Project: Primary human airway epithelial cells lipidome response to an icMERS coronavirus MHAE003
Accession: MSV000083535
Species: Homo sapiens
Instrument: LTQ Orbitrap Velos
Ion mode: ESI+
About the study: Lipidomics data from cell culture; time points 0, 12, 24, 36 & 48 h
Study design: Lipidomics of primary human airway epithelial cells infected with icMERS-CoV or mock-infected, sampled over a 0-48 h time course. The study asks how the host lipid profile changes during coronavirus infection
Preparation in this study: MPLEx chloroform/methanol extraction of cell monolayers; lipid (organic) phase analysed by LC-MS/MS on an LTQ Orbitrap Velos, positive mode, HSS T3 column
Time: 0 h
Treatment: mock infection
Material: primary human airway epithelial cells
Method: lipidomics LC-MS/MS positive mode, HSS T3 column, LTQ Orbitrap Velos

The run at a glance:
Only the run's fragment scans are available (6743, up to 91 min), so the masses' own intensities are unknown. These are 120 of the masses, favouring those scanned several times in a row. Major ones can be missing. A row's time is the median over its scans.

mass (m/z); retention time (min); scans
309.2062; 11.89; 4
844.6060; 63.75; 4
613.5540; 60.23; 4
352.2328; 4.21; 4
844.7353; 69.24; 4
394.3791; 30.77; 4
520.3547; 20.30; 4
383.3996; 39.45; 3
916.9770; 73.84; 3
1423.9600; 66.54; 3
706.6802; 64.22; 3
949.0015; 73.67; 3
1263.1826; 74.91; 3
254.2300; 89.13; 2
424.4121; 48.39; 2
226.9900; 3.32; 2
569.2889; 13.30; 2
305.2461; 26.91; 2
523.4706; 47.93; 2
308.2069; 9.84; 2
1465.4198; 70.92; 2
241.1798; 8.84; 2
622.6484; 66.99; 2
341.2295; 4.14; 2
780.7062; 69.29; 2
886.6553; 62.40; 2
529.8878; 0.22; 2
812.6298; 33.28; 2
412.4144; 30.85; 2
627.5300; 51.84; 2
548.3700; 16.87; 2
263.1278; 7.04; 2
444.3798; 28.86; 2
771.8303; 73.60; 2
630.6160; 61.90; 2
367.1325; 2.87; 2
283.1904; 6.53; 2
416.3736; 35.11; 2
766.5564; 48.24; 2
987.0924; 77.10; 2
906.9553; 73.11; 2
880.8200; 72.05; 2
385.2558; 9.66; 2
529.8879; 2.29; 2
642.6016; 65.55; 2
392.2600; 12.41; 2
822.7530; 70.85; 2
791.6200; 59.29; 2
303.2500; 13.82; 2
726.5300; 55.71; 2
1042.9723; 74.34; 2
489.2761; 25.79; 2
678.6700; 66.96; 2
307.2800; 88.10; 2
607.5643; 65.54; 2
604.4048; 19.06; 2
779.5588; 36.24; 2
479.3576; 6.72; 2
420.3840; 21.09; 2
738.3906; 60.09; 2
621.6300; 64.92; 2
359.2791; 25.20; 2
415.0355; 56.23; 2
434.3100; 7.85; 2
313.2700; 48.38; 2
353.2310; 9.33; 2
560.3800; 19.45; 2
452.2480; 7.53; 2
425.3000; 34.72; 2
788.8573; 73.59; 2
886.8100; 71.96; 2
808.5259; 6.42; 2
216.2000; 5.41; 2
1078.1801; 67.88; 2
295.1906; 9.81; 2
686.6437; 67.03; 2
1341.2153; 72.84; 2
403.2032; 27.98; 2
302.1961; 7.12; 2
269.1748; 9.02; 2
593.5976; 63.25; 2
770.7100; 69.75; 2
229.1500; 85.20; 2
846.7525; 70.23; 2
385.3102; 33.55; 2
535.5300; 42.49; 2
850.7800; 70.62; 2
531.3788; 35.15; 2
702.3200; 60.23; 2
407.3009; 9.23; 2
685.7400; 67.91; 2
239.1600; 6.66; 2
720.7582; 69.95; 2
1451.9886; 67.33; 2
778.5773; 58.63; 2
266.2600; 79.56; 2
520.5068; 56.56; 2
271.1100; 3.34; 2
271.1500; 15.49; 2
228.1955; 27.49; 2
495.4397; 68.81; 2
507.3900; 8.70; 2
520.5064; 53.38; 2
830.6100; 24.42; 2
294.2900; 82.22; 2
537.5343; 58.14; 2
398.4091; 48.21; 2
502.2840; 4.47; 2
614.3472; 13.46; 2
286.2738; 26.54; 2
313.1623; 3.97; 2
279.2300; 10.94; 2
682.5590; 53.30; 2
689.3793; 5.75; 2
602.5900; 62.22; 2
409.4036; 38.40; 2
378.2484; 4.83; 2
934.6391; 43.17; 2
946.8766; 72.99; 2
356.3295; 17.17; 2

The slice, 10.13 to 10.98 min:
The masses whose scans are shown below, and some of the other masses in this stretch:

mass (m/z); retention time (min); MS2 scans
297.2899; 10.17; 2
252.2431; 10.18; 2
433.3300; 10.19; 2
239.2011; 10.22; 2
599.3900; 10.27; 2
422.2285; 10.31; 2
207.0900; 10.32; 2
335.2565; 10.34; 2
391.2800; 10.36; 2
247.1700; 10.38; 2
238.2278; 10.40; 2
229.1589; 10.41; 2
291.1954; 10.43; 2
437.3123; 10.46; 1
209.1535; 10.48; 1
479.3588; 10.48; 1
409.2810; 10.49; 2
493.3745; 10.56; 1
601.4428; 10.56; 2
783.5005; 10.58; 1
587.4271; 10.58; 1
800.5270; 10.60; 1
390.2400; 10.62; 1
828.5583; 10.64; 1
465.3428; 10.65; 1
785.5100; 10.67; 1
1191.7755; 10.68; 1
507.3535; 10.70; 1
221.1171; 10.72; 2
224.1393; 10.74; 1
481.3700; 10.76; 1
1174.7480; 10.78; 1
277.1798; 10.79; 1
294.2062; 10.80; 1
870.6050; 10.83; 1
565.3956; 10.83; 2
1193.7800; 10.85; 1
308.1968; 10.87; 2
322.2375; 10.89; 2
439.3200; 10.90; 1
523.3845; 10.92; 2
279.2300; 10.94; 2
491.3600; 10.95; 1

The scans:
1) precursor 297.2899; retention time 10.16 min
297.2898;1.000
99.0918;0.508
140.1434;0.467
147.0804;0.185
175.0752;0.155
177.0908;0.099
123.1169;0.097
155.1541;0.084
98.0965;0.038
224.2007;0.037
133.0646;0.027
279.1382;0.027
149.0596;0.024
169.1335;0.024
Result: Likely formula C18H36N2O ([M+H]+, ion C18H37N2O+).
Assigned peaks: 98.0965 C6H12N+; 99.0918 C5H11N2+; 123.1169 C9H15+; 140.1434 C9H18N+; 155.1541 C9H19N2+; 169.1335 C9H17N2O+; 224.2007 C14H26NO+ (C4H11N lost); 297.2898 C18H37N2O+ (precursor)
Structure candidates for C18H36N2O [M+H]+, most likely first: N-(2,2,6,6-tetramethylpiperidin-4-yl)nonanamide, CCCCCCCCC(=O)NC1CC(C)(C)NC(C)(C)C1 (16%); CC1(C)CC(OC2CC(C)(C)NC(C)(C)C2)CC(C)(C)N1 (14%); CC1(C)CCCC(C)(C)N1N1C(C)(C)CC(O)CC1(C)C (10%); other (60%)

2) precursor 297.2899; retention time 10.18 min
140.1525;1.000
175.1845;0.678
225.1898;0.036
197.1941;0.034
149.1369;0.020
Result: The ion is C18H37N2O+. This scan alone may not settle the call. Some main peaks are unassigned, so the spectrum may be mixed.

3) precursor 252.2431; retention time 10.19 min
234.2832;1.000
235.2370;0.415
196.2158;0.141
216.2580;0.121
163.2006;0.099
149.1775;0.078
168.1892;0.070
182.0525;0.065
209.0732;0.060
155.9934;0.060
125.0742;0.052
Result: The ion is C15H30N3+. This scan alone may not settle the call. Some main peaks are unassigned, so the spectrum may be mixed.

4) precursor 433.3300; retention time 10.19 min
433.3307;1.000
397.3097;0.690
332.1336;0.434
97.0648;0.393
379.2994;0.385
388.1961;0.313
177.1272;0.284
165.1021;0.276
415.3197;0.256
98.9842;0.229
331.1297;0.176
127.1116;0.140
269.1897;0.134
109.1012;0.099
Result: Likely formula C27H44O4 ([M+H]+, ion C27H45O4+). Likely class: Steroids and steroid derivatives.
Assigned peaks: 97.0648 C6H9O+; 109.1012 C8H13+; 127.1116 C8H15O+; 177.1272 C12H17O+; 379.2994 C27H39O+ (3 H2O lost); 397.3097 C27H41O2+ (2 H2O lost); 415.3197 C27H43O3+ (H2O lost); 433.3307 C27H45O4+ (precursor)
Structure candidates for C27H44O4 [M+H]+, most likely first: CC(CCC(O)C(C)(C)O)C1CCC2C3C(O)CC4=CC(=O)CCC4(C)C3CCC12C (in silico) (7%); CC(CCC(O)C(C)(C)O)C1CCC2C3CC(O)C4=CC(=O)CCC4(C)C3CCC12C (3%); other (90%)

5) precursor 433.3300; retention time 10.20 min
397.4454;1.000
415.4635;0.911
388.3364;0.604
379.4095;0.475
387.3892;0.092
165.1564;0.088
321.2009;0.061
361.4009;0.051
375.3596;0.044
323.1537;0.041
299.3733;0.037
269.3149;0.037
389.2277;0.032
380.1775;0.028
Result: The ion is C27H45O4+. This scan alone may not settle the call. Some main peaks are unassigned, so the spectrum may be mixed.

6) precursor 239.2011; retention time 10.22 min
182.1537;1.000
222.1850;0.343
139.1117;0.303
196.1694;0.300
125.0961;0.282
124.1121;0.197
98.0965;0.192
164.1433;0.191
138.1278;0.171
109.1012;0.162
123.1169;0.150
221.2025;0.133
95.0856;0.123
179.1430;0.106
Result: Likely formula C15H26O2 ([M+H]+, ion C15H27O2+).

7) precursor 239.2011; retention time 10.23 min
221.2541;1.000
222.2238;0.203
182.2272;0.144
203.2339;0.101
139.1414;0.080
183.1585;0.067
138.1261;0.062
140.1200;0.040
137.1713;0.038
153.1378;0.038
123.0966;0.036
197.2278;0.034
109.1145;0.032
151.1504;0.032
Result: Best ion formula, uncertain: C15H27O2+. This scan alone may not settle the call. Some main peaks are unassigned, so the spectrum may be mixed.

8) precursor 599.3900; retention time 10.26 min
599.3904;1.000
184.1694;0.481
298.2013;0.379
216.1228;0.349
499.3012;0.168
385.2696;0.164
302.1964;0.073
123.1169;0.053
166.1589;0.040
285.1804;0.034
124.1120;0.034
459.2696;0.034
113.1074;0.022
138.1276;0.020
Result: Small ions: 166.1589 C11H20N+, 124.1120 C8H14N+, 123.1169 C9H15+. No formula scored well. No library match.

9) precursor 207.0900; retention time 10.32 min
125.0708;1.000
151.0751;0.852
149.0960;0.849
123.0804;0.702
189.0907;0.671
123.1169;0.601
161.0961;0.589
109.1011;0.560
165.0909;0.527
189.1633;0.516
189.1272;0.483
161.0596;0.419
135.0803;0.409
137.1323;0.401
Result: No formula scored well. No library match.

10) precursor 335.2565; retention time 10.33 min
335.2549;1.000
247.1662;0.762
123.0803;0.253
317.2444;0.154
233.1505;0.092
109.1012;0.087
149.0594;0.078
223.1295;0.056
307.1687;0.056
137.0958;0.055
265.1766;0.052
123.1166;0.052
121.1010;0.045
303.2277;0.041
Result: Small ions: 123.1166 C9H15+, 121.1010 C9H13+, 109.1012 C8H13+. No formula scored well. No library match.

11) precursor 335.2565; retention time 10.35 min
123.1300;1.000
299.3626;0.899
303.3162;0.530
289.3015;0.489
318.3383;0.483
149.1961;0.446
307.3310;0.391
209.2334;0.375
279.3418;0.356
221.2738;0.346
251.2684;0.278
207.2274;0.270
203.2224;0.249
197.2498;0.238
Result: The ion is C21H35O3+. This scan alone may not settle the call. Some main peaks are unassigned, so the spectrum may be mixed.

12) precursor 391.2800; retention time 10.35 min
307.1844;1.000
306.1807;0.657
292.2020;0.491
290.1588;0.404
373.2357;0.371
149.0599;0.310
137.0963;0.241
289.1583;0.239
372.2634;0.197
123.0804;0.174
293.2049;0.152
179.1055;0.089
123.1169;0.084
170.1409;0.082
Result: Small ions: 137.0963 C9H13O+, 123.1169 C9H15+. Tentative formulas, best first: C19H39N2O6+ 0.19. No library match.

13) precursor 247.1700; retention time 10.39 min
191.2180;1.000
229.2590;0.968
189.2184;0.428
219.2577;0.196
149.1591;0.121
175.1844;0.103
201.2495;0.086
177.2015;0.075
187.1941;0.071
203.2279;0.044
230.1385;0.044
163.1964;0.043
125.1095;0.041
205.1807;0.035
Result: The ion is C16H23O2+. This scan alone may not settle the call. Some main peaks are unassigned, so the spectrum may be mixed.

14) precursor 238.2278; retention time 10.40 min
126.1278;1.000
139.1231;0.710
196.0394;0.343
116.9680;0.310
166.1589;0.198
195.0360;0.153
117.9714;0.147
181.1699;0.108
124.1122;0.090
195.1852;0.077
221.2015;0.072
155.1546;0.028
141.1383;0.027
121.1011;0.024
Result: Best ion formula, uncertain: C14H28N3+.
Assigned peaks: 124.1122 C8H14N+; 126.1278 C8H16N+; 139.1231 C8H15N2+ (C6H13N lost); 166.1589 C11H20N+ (C3H8N2 lost); 181.1699 C11H21N2+ (C3H7N lost); 195.1852 C12H23N2+ (C2H5N lost); 221.2015 C14H25N2+ (NH3 lost)

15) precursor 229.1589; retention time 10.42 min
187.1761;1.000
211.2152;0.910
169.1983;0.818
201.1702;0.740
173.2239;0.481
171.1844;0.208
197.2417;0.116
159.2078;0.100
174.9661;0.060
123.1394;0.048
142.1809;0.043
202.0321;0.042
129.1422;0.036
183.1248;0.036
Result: The ion is C16H21O+. This scan alone may not settle the call. Some main peaks are unassigned, so the spectrum may be mixed.

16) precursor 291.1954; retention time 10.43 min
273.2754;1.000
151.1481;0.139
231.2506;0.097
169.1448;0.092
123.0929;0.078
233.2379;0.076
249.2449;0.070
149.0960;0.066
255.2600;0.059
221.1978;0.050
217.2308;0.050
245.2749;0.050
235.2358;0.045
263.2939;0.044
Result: The ion is C18H27O3+. This scan alone may not settle the call. Some main peaks are unassigned, so the spectrum may be mixed.

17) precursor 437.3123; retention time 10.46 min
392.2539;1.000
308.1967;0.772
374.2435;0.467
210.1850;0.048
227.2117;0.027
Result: Best ion formula, uncertain: C23H41N4O4+.
Assigned peaks: 210.1850 C13H24NO+; 308.1967 C16H26N3O3+; 374.2435 C21H32N3O3+; 392.2539 C21H34N3O4+ (C2H7N lost)

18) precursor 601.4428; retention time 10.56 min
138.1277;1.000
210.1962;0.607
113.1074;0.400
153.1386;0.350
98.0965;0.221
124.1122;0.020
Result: Small ions: 153.1386 C9H17N2+, 138.1277 C9H16N+, 113.1074 C6H13N2+, 98.0965 C6H12N+. No formula scored well. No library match.

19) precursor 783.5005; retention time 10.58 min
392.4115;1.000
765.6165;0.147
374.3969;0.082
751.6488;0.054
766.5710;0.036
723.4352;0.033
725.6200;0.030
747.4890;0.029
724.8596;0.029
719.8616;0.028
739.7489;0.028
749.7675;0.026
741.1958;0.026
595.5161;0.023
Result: Best ion formula, uncertain: C42H67N6O8+. This ion alone may not settle the call.

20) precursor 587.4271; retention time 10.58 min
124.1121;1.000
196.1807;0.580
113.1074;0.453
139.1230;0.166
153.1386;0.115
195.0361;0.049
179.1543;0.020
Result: Small ions: 153.1386 C9H17N2+, 139.1230 C8H15N2+, 124.1121 C8H14N+, 113.1074 C6H13N2+. No formula scored well. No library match.

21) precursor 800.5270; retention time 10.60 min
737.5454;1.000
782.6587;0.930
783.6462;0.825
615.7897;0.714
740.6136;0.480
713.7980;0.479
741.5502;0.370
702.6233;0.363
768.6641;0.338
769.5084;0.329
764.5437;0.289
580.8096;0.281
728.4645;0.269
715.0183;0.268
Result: Best ion formula, uncertain: C42H70N7O8+. This ion alone may not settle the call. Some main peaks are unassigned, so the spectrum may be mixed.

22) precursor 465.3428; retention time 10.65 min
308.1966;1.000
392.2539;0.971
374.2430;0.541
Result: Tentative formulas, best first: C25H45N4O4+ 0.17. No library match.

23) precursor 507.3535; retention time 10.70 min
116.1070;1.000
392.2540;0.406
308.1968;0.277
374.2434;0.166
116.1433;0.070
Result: Small ions: 116.1433 C7H18N+. Tentative formulas, best first: C27H47N4O5+ 0.13. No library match.

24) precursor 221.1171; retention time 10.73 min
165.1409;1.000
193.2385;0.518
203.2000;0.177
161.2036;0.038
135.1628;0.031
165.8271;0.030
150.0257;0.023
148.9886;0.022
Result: The ion is C13H17O3+. This scan alone may not settle the call. Some main peaks are unassigned, so the spectrum may be mixed.

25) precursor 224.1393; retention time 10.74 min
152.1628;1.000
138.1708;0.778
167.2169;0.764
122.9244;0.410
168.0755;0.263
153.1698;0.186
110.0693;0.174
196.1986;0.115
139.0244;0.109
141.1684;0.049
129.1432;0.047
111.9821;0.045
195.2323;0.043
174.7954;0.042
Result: The ion is C11H18N3O2+. This scan alone may not settle the call. Some main peaks are unassigned, so the spectrum may be mixed.

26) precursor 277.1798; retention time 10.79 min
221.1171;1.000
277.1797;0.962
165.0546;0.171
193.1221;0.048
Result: Likely formula C17H24O3 ([M+H]+, ion C17H25O3+).
Assigned peaks: 165.0546 C9H9O3+; 193.1221 C12H17O2+ (C5H8O lost); 221.1171 C13H17O3+ (C4H8 lost); 277.1797 C17H25O3+ (precursor)

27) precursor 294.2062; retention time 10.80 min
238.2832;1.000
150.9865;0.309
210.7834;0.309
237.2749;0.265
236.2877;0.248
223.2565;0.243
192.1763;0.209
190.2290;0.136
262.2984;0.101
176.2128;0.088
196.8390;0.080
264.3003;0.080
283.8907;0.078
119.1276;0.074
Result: Best ion formula, uncertain: C17H28NO3+. Some main peaks are unassigned, so the spectrum may be mixed.

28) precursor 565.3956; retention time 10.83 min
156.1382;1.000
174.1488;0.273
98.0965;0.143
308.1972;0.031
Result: Small ions: 98.0965 C6H12N+. Tentative formulas, best first: C30H53N4O6+ 0.17; C28H58N2O7P+ 0.15. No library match.

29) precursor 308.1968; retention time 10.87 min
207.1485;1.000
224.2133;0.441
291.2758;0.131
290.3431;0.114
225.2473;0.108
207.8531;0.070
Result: Likely formula C16H25N3O3 ([M+H]+, ion C16H26N3O3+).
Assigned peaks: 207.1485 C12H19N2O+; 224.2133 C13H26N3+ (C3O3 lost)

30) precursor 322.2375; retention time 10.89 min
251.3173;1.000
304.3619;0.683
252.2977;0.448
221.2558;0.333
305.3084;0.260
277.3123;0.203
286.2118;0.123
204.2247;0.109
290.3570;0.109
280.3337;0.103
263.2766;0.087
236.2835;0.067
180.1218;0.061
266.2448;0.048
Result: Best ion formula, uncertain: C19H32NO3+. This scan alone may not settle the call.

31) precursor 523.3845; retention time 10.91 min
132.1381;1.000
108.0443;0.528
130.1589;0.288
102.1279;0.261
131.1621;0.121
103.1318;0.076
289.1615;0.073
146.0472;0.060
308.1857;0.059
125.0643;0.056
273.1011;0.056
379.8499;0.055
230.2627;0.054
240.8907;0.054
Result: Small ions: 132.1381 C7H18NO+, 130.1589 C8H20N+, 102.1279 C6H16N+. No formula scored well. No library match.

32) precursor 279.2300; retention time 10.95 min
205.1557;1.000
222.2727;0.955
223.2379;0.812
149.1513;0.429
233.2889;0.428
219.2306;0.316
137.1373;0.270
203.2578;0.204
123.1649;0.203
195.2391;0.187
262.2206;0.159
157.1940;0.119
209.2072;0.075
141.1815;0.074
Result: The ion is C18H31O2+. This scan alone may not settle the call. Some main peaks are unassigned, so the spectrum may be mixed.

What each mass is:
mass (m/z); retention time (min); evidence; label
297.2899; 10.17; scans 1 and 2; probably C18H36N2O [M+H]+
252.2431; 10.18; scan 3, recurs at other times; probably C15H30N3+ (the spectrum may be mixed) (perhaps background, or a peak's tail)
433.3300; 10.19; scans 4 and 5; probably C27H44O4 [M+H]+
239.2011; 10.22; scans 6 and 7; probably C15H26O2 [M+H]+
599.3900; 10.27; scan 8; unlabelled
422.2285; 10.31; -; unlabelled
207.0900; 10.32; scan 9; unlabelled
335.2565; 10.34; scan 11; probably C21H35O3+ (the spectrum may be mixed)
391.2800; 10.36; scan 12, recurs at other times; unlabelled (perhaps background, or a peak's tail)
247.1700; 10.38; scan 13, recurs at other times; probably C16H23O2+ (the spectrum may be mixed) (perhaps background, or a peak's tail)
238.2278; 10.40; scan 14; tentatively C14H28N3+
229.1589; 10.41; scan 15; probably C16H21O+ (the spectrum may be mixed)
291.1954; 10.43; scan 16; probably C18H27O3+ (the spectrum may be mixed)
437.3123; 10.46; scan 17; tentatively C23H41N4O4+
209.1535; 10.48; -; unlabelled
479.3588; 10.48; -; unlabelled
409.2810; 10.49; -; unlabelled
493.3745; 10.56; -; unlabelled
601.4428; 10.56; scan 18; unlabelled
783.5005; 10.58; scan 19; tentatively C42H67N6O8+
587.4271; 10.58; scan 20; unlabelled
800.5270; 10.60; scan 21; tentatively C42H70N7O8+ (the spectrum may be mixed)
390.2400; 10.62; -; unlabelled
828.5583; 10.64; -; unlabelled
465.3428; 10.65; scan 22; unlabelled
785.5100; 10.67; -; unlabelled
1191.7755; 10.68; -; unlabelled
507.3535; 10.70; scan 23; unlabelled
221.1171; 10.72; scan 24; probably C13H17O3+ (the spectrum may be mixed)
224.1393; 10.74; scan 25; probably C11H18N3O2+ (the spectrum may be mixed)
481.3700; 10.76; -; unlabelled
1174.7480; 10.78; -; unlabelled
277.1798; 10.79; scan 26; probably C17H24O3 [M+H]+
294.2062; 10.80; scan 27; tentatively C17H28NO3+ (the spectrum may be mixed)
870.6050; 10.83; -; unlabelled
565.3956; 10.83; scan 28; unlabelled
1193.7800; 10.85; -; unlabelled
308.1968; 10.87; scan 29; probably C16H25N3O3 [M+H]+
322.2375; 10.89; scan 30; tentatively C19H32NO3+
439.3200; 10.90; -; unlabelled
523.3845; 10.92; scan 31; unlabelled
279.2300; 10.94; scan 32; probably C18H31O2+ (the spectrum may be mixed)
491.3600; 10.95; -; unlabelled